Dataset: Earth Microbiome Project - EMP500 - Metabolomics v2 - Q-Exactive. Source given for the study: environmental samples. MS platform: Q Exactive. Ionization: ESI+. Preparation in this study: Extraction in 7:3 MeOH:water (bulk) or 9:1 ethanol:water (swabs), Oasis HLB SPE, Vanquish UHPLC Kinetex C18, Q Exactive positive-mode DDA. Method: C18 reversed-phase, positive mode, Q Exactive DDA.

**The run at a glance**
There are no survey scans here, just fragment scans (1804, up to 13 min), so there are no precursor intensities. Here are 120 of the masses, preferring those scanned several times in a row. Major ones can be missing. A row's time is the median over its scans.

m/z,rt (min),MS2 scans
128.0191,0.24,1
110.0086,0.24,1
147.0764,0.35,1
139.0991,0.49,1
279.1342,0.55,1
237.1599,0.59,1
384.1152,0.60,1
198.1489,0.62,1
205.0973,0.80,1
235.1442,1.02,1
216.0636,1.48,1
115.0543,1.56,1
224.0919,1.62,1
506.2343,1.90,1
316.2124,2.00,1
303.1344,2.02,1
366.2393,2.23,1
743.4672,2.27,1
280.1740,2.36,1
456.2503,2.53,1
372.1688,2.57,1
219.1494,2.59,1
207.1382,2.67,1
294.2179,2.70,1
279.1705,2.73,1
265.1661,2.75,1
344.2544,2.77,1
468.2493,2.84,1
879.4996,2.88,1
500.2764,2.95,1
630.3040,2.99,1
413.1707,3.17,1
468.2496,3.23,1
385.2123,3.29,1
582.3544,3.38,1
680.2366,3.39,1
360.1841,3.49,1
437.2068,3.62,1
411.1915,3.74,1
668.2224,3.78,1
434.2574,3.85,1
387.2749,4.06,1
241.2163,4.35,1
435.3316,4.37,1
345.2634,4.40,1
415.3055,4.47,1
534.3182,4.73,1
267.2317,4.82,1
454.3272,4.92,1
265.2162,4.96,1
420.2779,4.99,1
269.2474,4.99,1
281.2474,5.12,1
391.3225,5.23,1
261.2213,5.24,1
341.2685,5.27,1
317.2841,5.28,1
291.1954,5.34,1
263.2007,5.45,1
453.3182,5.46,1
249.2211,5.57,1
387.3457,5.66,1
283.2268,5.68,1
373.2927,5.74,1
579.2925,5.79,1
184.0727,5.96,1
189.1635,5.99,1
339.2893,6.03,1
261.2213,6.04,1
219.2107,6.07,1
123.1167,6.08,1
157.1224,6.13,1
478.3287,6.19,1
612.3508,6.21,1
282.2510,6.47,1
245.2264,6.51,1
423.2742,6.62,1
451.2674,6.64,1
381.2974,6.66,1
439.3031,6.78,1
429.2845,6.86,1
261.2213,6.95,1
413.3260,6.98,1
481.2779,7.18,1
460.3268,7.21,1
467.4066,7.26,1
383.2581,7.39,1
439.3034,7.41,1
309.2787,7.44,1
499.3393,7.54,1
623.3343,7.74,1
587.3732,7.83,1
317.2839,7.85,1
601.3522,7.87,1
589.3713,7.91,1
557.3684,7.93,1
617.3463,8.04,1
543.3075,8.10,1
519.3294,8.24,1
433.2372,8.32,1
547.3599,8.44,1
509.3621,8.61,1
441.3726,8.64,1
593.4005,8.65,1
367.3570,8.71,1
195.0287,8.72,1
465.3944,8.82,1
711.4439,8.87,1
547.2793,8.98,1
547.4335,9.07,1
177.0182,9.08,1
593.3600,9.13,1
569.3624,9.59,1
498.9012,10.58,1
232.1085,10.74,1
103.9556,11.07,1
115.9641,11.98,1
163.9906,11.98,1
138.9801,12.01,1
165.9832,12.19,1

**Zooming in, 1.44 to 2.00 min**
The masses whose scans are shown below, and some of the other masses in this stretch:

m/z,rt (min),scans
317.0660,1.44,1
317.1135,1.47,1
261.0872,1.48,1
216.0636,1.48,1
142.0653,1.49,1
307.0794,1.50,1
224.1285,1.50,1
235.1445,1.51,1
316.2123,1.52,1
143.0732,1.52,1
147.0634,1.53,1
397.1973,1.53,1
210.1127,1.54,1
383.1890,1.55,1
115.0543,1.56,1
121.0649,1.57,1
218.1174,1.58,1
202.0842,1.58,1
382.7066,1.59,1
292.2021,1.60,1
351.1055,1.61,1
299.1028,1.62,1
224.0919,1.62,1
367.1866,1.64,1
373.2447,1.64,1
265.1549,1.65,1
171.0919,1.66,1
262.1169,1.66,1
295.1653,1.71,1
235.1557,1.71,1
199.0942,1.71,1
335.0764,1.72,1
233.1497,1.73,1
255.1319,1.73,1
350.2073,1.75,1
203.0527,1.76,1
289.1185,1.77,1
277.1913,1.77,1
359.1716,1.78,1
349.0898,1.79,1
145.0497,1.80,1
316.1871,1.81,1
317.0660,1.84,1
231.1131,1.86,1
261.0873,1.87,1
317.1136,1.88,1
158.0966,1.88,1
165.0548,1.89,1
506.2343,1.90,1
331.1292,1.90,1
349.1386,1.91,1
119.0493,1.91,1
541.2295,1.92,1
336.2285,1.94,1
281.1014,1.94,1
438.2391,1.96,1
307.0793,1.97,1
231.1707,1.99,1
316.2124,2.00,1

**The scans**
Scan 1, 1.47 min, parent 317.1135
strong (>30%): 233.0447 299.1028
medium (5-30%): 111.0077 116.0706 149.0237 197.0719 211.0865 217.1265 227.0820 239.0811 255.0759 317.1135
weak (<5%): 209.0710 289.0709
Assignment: Best ion formula, uncertain: C16H17N2O5+.
Peak formulas, by exact mass: 111.0077 C5H3O3+ | 116.0706 C5H10NO2+ | 149.0237 C8H5O3+ | 197.0719 C12H9N2O+ | 209.0710 C13H9N2O+ | 211.0865 C13H11N2O+ | 227.0820 C13H11N2O2+ | 233.0447 C12H9O5+ | 239.0811 C14H11N2O2+ | 255.0759 C14H11N2O3+ | 299.1028 C16H15N2O4+ | 317.1135 C16H17N2O5+ (precursor)

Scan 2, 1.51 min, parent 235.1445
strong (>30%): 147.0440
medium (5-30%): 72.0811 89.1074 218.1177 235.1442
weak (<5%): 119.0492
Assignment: [M+H]+ of C13H18N2O2; best candidate, uncertain: Coumaroyl putrescin, NCCCCNC(=O)C=Cc1ccc(O)cc1.
Peak formulas, by exact mass: 72.0811 C4H10N+ | 89.1074 C4H13N2+ | 147.0440 C9H7O2+ | 218.1177 C13H16NO2+ | 235.1442 C13H19N2O2+ (precursor)
Possible structures for C13H18N2O2 [M+H]+ (probability): Coumaroyl putrescin, NCCCCNC(=O)C=Cc1ccc(O)cc1, p=58% | other, p=42%

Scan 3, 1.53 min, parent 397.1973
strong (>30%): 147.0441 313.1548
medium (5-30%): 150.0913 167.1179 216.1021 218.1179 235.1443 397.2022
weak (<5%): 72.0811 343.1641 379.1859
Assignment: C19H29N2O7+; most likely C19H28N2O7 as [M+H]+. No structure assigned.
Peak formulas, by exact mass: 147.0441 C9H7O2+ | 150.0913 C9H12NO+ | 167.1179 C9H15N2O+ | 216.1021 C13H14NO2+ | 218.1179 C13H16NO2+ | 235.1443 C13H19N2O2+ | 313.1548 C18H21N2O3+ | 343.1641 C19H23N2O4+ | 379.1859 C19H27N2O6+
Possible structures for C19H28N2O7 [M+H]+ (probability): O=C(C=Cc1ccc(O)cc1)NCCCCNCC(=O)C(O)C(O)C(O)CO (in silico), p=22% | other, p=78%

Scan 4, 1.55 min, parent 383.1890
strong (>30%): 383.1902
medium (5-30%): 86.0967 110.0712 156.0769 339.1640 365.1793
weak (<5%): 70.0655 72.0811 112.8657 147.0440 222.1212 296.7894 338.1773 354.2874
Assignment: Precursor loses H2O to 365.1793. Fragments with one fitting formula: 156.0769 C6H10N3O2+, 110.0712 C5H8N3+, 86.0967 C5H12N+, 72.0811 C4H10N+, 70.0655 C4H8N+. Commonly read as 110.0712 (histidine immonium), 86.0967 (leucine or isoleucine immonium), 70.0655 (proline immonium), though other structures fit. Formula: undetermined. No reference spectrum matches.

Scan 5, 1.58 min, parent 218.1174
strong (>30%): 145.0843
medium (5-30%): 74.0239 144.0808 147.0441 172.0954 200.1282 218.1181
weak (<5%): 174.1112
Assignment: Appears at about the same time as scan 2, and the two masses fit one molecule, C13H18N2O2, as [M+H]+ there and [M+H-NH3]+ here. The ion is then C13H16NO2+.

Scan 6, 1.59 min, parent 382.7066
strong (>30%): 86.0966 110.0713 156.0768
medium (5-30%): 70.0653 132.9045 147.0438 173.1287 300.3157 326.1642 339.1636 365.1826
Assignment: Fragments with one fitting formula: 173.1287 C8H17N2O2+, 156.0768 C6H10N3O2+, 110.0713 C5H8N3+, 86.0966 C5H12N+, 70.0653 C4H8N+. Commonly read as 110.0713 (histidine immonium), 86.0966 (leucine or isoleucine immonium), though other structures fit. Formula: undetermined. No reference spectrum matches.

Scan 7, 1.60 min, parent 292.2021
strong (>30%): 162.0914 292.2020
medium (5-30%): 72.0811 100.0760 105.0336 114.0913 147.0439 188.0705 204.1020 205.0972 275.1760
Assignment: Best ion formula, uncertain: C16H26N3O2+.
Peak formulas, by exact mass: 72.0811 C4H10N+ | 100.0760 C5H10NO+ | 105.0336 C7H5O+ | 114.0913 C6H12NO+ | 147.0439 C9H7O2+ | 162.0914 C10H12NO+ | 204.1020 C12H14NO2+ | 205.0972 C11H13N2O2+ | 275.1760 C16H23N2O2+ | 292.2020 C16H26N3O2+ (precursor)

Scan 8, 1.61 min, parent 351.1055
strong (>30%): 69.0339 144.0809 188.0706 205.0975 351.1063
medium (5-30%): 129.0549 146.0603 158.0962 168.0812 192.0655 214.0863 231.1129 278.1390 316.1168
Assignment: Fragments with one fitting formula: 168.0812 C12H10N+, 158.0962 C11H12N+, 144.0809 C10H10N+, 129.0549 C6H9O3+, 69.0339 C4H5O+. Formula: undetermined. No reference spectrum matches.

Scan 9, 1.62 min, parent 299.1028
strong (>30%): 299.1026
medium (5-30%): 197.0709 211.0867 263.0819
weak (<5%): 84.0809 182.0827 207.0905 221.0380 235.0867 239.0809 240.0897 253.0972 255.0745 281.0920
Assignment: C16H15N2O4+; most likely C16H14N2O4 as [M+H]+. No structure assigned.
Peak formulas, by exact mass: 197.0709 C12H9N2O+ | 211.0867 C13H11N2O+ | 235.0867 C15H11N2O+ | 239.0809 C14H11N2O2+ | 240.0897 C14H12N2O2+• | 253.0972 C15H13N2O2+ | 263.0819 C16H11N2O2+ | 281.0920 C16H13N2O3+ | 299.1026 C16H15N2O4+ (precursor)

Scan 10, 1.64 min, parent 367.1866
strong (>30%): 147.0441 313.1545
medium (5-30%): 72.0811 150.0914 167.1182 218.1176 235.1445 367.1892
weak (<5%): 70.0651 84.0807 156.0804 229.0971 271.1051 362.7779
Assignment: C18H27N2O6+; most likely C18H26N2O6 as [M+H]+. No structure assigned.
Peak formulas, by exact mass: 70.0651 C4H8N+ | 72.0811 C4H10N+ | 147.0441 C9H7O2+ | 150.0914 C9H12NO+ | 167.1182 C9H15N2O+ | 218.1176 C13H16NO2+ | 235.1445 C13H19N2O2+ | 313.1545 C18H21N2O3+ | 367.1892 C18H27N2O6+ (precursor)

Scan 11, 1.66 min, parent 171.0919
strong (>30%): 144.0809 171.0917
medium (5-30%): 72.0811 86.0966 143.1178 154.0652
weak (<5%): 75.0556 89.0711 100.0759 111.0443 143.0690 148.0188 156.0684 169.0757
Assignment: Composition C11H11N2+; not identified further.
Peak formulas, by exact mass: 144.0809 C10H10N+ | 154.0652 C11H8N+ | 171.0917 C11H11N2+ (precursor)

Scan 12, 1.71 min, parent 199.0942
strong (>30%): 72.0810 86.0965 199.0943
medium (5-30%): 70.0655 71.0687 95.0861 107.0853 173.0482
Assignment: Fragments with one fitting formula: 70.0655 C4H8N+. Commonly read as 70.0655 (proline immonium), though other structures fit. Formula: undetermined. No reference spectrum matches.

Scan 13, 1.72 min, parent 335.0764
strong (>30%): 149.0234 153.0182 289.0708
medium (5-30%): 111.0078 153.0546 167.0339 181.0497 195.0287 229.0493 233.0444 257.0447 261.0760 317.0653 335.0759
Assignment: Tentatively Hovenitin II, COc1cc(C2Oc3cc(O)cc(O)c3C(=O)C2O)cc(O)c1O or a related isomer (C16H14O8, [M+H]+).
Peak formulas, by exact mass: 111.0078 C5H3O3+ | 149.0234 C8H5O3+ | 153.0182 C7H5O4+ | 153.0546 C8H9O3+ | 167.0339 C8H7O4+ | 181.0497 C9H9O4+ | 195.0287 C9H7O5+ | 229.0493 C13H9O4+ | 233.0444 C12H9O5+ | 257.0447 C14H9O5+ | 261.0760 C14H13O5+ | 289.0708 C15H13O6+ | 317.0653 C16H13O7+ | 335.0759 C16H15O8+ (precursor)
Possible structures for C16H14O8 [M+H]+ (probability): Hovenitin II, COc1cc(C2Oc3cc(O)cc(O)c3C(=O)C2O)cc(O)c1O, p=5% | COc1c(O)cc(C2Oc3cc(O)cc(O)c3C(=O)C2O)cc1O, p=5% | COc1c(O)cc(CC2(O)Oc3cc(O)cc(O)c3C2=O)cc1O, p=4% | other, p=86%

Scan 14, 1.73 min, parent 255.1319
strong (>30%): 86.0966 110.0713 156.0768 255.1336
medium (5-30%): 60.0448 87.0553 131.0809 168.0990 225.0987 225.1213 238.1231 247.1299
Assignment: Precursor loses CH2O to 225.1213. Fragments with one fitting formula: 110.0713 C5H8N3+, 87.0553 C3H7N2O+, 86.0966 C5H12N+, 60.0448 C2H6NO+. Commonly read as 110.0713 (histidine immonium), 86.0966 (leucine or isoleucine immonium), though other structures fit. Formula: undetermined. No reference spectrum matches.

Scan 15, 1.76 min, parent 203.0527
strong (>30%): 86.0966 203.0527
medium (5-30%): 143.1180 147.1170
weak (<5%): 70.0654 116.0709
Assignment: Formula: undetermined. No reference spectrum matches.

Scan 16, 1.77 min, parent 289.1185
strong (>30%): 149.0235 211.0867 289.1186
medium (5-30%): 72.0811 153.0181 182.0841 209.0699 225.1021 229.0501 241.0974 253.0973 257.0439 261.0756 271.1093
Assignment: C15H17N2O4+; most likely C15H16N2O4 as [M+H]+. No structure assigned.
Peak formulas, by exact mass: 72.0811 C4H10N+ | 149.0235 C8H5O3+ | 153.0181 C7H5O4+ | 182.0841 C12H10N2+• | 211.0867 C13H11N2O+ | 225.1021 C14H13N2O+ | 229.0501 C13H9O4+ | 241.0974 C14H13N2O2+ | 253.0973 C15H13N2O2+ | 289.1186 C15H17N2O4+ (precursor)
Possible structures for C15H16N2O4 [M+H]+ (probability): OCC(O)C(O)C(O)c1nccc2c1[nH]c1ccccc12 (in silico), p=13% | Apaziquone, Cn1c(C=CCO)c(CO)c2c1C(=O)C=C(N1CC1)C2=O, p=10% | OCC1OC(c2cccc(-c3ccccn3)n2)C(O)C1O, p=4% | other, p=73%

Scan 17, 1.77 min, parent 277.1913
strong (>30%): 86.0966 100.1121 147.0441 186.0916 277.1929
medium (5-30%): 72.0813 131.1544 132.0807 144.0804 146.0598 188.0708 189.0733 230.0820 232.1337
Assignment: Precursor loses C2H7N to 232.1337. Candidate ion formulas, none certain: C16H25N2O2+ 0.53. The first would be C16H24N2O2 as [M+H]+. Assuming C16H25N2O2+: fragment formulas: 232.1337 C14H18NO2+, 147.0441 C9H7O2+, 146.0598 C9H8NO+, 144.0804 C10H10N+, 132.0807 C9H10N+, 131.1544 C7H19N2+, 100.1121 C6H14N+, 86.0966 C5H12N+, 72.0813 C4H10N+. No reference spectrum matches.

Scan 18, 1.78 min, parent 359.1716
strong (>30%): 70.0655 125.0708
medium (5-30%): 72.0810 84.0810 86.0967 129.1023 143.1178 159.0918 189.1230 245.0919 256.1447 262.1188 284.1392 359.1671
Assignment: Tentatively O=C(O)CNC(=O)C(Cc1c[nH]c2ccccc12)NC(=O)C1CCCN1 or a related isomer (C18H22N4O4, [M+H]+). Class: Carboxylic acids and derivatives.
Peak formulas, by exact mass: 70.0655 C4H8N+ | 72.0810 C4H10N+ | 84.0810 C5H10N+ | 86.0967 C5H12N+ | 125.0708 C6H9N2O+ | 129.1023 C6H13N2O+ | 143.1178 C7H15N2O+ | 159.0918 C10H11N2+ | 189.1230 C8H17N2O3+ | 245.0919 C13H13N2O3+ | 256.1447 C15H18N3O+ | 262.1188 C13H16N3O3+ | 284.1392 C16H18N3O2+ | 359.1671 C18H23N4O4+ (precursor)

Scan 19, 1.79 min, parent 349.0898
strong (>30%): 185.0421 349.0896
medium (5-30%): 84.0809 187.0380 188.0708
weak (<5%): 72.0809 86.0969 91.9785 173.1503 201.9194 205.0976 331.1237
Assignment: Precursor loses C6H10O5 to 187.0380. Fragments with one fitting formula: 86.0969 C5H12N+, 84.0809 C5H10N+, 72.0809 C4H10N+. Formula: undetermined. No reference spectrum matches.

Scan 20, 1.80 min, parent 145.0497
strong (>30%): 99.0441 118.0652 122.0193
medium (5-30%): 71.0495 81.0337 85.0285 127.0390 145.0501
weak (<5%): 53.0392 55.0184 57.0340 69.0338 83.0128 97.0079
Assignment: Composition C6H9O4+; not identified further.

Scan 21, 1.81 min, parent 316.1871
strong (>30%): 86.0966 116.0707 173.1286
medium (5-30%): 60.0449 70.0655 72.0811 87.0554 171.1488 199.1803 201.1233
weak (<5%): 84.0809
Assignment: C14H26N3O5+; most likely C14H25N3O5 as [M+H]+. No structure assigned.
Peak formulas, by exact mass: 60.0449 C2H6NO+ | 70.0655 C4H8N+ | 72.0811 C4H10N+ | 84.0809 C5H10N+ | 86.0966 C5H12N+ | 87.0554 C3H7N2O+ | 116.0707 C5H10NO2+ | 171.1488 C9H19N2O+ | 173.1286 C8H17N2O2+ | 199.1803 C11H23N2O+ | 201.1233 C9H17N2O3+
Possible structures for C14H25N3O5 [M+H]+ (probability): Ser-Ile-Pro, CCC(C)C(NC(=O)C(N)CO)C(=O)N1CCCC1C(=O)O, p=22% | Ser-Leu-Pro, CC(C)CC(NC(=O)C(N)CO)C(=O)N1CCCC1C(=O)O, p=17% | other, p=61%

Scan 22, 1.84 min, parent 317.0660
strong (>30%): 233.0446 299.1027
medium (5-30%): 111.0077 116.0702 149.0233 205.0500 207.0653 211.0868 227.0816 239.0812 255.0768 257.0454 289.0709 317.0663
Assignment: Best ion formula, uncertain: C16H13O7+.

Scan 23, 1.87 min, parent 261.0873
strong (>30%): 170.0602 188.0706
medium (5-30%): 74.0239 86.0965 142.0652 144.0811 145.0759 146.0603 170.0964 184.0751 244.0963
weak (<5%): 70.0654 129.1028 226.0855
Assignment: [M+H]+ of C13H12N2O4; best candidate, uncertain: O=C(O)C1Cc2c([nH]c3ccccc23)C(C(=O)O)N1.
Peak formulas, by exact mass: 70.0654 C4H8N+ | 74.0239 C2H4NO2+ | 142.0652 C10H8N+ | 144.0811 C10H10N+ | 145.0759 C9H9N2+ | 146.0603 C9H8NO+ | 170.0602 C11H8NO+ | 170.0964 C12H12N+ | 184.0751 C12H10NO+ | 188.0706 C11H10NO2+
Possible structures for C13H12N2O4 [M+H]+ (probability): O=C(O)C1Cc2c([nH]c3ccccc23)C(C(=O)O)N1, p=53% | O=CC(=O)NC(Cc1c[nH]c2ccccc12)C(=O)O (in silico), p=3% | other, p=44%

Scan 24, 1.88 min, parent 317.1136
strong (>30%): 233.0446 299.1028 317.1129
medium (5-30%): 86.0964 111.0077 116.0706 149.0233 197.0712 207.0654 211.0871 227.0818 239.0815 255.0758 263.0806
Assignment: Best ion formula, uncertain: C16H17N2O5+.
Peak formulas, by exact mass: 111.0077 C5H3O3+ | 116.0706 C5H10NO2+ | 149.0233 C8H5O3+ | 197.0712 C12H9N2O+ | 207.0654 C11H11O4+ | 211.0871 C13H11N2O+ | 227.0818 C13H11N2O2+ | 233.0446 C12H9O5+ | 239.0815 C14H11N2O2+ | 255.0758 C14H11N2O3+ | 263.0806 C16H11N2O2+ | 299.1028 C16H15N2O4+ | 317.1129 C16H17N2O5+ (precursor)

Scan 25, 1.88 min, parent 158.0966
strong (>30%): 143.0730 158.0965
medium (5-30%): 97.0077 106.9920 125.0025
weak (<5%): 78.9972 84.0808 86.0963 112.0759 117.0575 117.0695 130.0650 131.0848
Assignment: Composition C11H12N+; not identified further. May be an in-source fragment.

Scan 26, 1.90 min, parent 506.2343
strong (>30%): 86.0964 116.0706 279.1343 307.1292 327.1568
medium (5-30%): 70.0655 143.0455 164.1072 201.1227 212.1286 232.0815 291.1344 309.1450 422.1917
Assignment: C21H36N3O11+; most likely C21H35N3O11 as [M+H]+. No structure assigned. Class: Carboxylic acids and derivatives.
Peak formulas, by exact mass: 70.0655 C4H8N+ | 86.0964 C5H12N+ | 116.0706 C5H10NO2+ | 143.0455 C5H7N2O3+ | 164.1072 C10H14NO+ | 201.1227 C9H17N2O3+ | 212.1286 C11H18NO3+ | 232.0815 C9H14NO6+ | 279.1343 C14H19N2O4+ | 309.1450 C15H21N2O5+ | 327.1568 C18H21N3O3+• | 422.1917 C20H28N3O7+
Possible structures for C21H35N3O11 [M+H]+ (probability): CC(C)CC(NC(=O)C(CC(=O)O)NCC(=O)C(O)C(O)C(O)CO)C(=O)N1CCCC1C(=O)O (in silico), p=8% | CCC(C)C(NC(=O)C(CC(=O)O)NCC(=O)C(O)C(O)C(O)CO)C(=O)N1CCCC1C(=O)O (in silico), p=4% | other, p=88%

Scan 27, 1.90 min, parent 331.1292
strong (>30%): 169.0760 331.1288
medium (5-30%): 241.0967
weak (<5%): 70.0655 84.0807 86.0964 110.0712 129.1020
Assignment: Precursor loses C6H10O5 to 169.0760. Candidate ion formulas, none certain: C17H19N2O5+ 0.88. The first would be C17H18N2O5 as [M+H]+. Assuming C17H19N2O5+: peaks explained: 241.0967 C14H13N2O2+, 169.0760 C11H9N2+, 129.1020 C6H13N2O+, 86.0964 C5H12N+, 84.0807 C5H10N+, 70.0655 C4H8N+. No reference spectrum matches.

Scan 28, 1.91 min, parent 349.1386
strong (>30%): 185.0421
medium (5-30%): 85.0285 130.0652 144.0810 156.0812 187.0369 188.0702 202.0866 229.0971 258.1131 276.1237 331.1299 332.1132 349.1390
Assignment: Precursor loses NH3 to 332.1132. Fragments with one fitting formula: 156.0812 C11H10N+, 144.0810 C10H10N+, 130.0652 C9H8N+, 85.0285 C4H5O2+. Formula: undetermined. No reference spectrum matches.

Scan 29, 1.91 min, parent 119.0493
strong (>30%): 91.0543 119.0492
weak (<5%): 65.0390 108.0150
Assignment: Composition C8H7O+; not identified further.
Peak formulas, by exact mass: 65.0390 C5H5+ | 91.0543 C7H7+ | 119.0492 C8H7O+ (precursor)

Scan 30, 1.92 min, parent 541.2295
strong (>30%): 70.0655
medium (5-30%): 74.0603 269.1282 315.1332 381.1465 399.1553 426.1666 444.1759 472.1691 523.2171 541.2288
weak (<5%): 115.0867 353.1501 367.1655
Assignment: C27H33N4O8+; most likely C27H32N4O8 as [M+H]+. No structure assigned. Class: Carboxylic acids and derivatives.
Peak formulas, by exact mass: 70.0655 C4H8N+ | 74.0603 C3H8NO+ | 269.1282 C16H17N2O2+ | 315.1332 C17H19N2O4+ | 353.1501 C20H21N2O4+ | 399.1553 C21H23N2O6+ | 426.1666 C22H24N3O6+ | 444.1759 C22H26N3O7+ | 523.2171 C27H31N4O7+ | 541.2288 C27H33N4O8+ (precursor)
Possible structures for C27H32N4O8 [M+H]+ (probability): CC(O)C1NC(=O)C(NC(=O)C2CCCN2)Cc2ccc(O)c(c2)Oc2ccc(cc2)CC(C(=O)O)NC1=O (in silico), p=12% | other, p=88%

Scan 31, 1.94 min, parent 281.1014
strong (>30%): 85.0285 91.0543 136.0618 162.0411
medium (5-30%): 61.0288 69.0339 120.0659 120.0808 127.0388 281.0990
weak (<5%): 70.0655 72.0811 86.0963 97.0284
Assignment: Composition C14H17O6+; not identified further. A better scan would help confirm this.
Peak formulas, by exact mass: 61.0288 C2H5O2+ | 69.0339 C4H5O+ | 85.0285 C4H5O2+ | 91.0543 C7H7+ | 97.0284 C5H5O2+ | 127.0388 C6H7O3+ | 281.0990 C14H17O6+ (precursor)

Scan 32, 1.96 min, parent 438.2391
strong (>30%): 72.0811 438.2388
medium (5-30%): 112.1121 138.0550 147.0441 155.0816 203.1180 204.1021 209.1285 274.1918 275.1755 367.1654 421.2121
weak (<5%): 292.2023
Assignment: Best ion formula, uncertain: C25H32N3O4+.
Peak formulas, by exact mass: 72.0811 C4H10N+ | 112.1121 C7H14N+ | 138.0550 C7H8NO2+ | 147.0441 C9H7O2+ | 155.0816 C7H11N2O2+ | 203.1180 C12H15N2O+ | 204.1021 C12H14NO2+ | 209.1285 C11H17N2O2+ | 274.1918 C16H24N3O+ | 275.1755 C16H23N2O2+ | 292.2023 C16H26N3O2+ | 367.1654 C21H23N2O4+ | 421.2121 C25H29N2O4+ | 438.2388 C25H32N3O4+ (precursor)
Possible structures for C25H31N3O4 [M+H]+ (probability): NCCCCNCCCN(C(=O)C=Cc1ccc(O)cc1)C(=O)C=Cc1ccc(O)cc1, p=13% | Dicoumaroyl Spermidine, O=C(C=Cc1ccc(O)cc1)NCCCCNCCCNC(=O)C=Cc1ccc(O)cc1, p=4% | other, p=83%

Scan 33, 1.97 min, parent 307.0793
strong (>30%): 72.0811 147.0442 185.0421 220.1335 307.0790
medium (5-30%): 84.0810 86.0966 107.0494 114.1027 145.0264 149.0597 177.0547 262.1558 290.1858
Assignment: Precursor loses C6H10O5 to 145.0264. Fragments with one fitting formula: 114.1027 C5H12N3+, 107.0494 C7H7O+, 86.0966 C5H12N+, 84.0810 C5H10N+, 72.0811 C4H10N+. Commonly read as 86.0966 (leucine or isoleucine immonium), though other structures fit. Formula: undetermined. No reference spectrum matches.

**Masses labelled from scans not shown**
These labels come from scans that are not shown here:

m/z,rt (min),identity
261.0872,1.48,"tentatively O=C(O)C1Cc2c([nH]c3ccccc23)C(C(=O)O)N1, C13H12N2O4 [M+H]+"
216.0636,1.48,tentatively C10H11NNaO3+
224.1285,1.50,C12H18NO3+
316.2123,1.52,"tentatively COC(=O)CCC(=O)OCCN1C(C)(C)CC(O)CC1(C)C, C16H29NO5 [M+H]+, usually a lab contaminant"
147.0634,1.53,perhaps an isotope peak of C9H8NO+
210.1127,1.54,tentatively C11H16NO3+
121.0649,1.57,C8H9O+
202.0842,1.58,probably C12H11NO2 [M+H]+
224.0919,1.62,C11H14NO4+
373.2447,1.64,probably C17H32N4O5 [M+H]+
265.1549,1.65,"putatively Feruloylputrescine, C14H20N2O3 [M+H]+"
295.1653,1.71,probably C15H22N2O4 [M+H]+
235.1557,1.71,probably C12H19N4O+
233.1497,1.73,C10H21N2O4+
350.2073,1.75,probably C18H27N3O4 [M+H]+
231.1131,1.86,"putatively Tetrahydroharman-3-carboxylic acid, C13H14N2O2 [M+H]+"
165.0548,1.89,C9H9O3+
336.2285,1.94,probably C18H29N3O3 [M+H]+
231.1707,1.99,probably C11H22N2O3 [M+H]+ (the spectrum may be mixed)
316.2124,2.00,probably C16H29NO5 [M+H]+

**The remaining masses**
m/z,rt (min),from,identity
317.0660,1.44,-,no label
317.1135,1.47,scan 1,tentatively C16H17N2O5+
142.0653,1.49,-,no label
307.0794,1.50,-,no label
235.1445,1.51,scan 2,"tentatively Coumaroyl putrescin, C13H18N2O2 [M+H]+"
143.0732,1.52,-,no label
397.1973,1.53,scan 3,probably C19H28N2O7 [M+H]+
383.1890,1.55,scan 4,no label
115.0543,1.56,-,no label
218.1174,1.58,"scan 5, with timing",probably [M+H-NH3]+ of the molecule that gives 235.1445 (tentatively Coumaroyl putrescin)
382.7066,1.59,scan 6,no label
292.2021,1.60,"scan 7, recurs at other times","tentatively C16H26N3O2+ (perhaps background, or a peak's tail)"
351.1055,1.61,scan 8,no label
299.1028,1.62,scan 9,probably C16H14N2O4 [M+H]+
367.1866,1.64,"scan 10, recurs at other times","probably C18H26N2O6 [M+H]+ (perhaps background, or a peak's tail)"
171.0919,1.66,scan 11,C11H11N2+
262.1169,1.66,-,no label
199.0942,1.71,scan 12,no label
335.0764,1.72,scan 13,"tentatively Hovenitin II or an isomer, C16H14O8 [M+H]+"
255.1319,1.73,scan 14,no label
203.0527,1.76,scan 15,no label
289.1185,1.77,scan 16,probably C15H16N2O4 [M+H]+
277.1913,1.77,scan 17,no label
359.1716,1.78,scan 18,"tentatively O=C(O)CNC(=O)C(Cc1c[nH]c2ccccc12)NC(=O)C1CCCN1 or an isomer, C18H22N4O4 [M+H]+"
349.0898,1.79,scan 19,no label
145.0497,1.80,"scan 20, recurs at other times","probably C6H9O4+ (perhaps background, or a peak's tail)"
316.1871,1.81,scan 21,probably C14H25N3O5 [M+H]+
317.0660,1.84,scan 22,tentatively C16H13O7+
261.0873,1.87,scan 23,"tentatively O=C(O)C1Cc2c([nH]c3ccccc23)C(C(=O)O)N1, C13H12N2O4 [M+H]+"
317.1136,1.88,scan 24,tentatively C16H17N2O5+
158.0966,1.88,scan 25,probably C11H12N+
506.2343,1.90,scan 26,probably C21H35N3O11 [M+H]+
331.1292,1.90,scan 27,no label
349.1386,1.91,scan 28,no label
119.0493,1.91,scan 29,C8H7O+
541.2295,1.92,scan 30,probably C27H32N4O8 [M+H]+
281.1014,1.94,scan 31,probably C14H17O6+
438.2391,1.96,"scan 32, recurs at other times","tentatively C25H32N3O4+ (perhaps background, or a peak's tail)"
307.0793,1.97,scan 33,no label

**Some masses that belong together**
- At 1.51 min, 2 masses probably come from one molecule, tentatively Coumaroyl putrescin (C13H18N2O2): 235.1445 [M+H]+ and 218.1174 [M+H-NH3]+.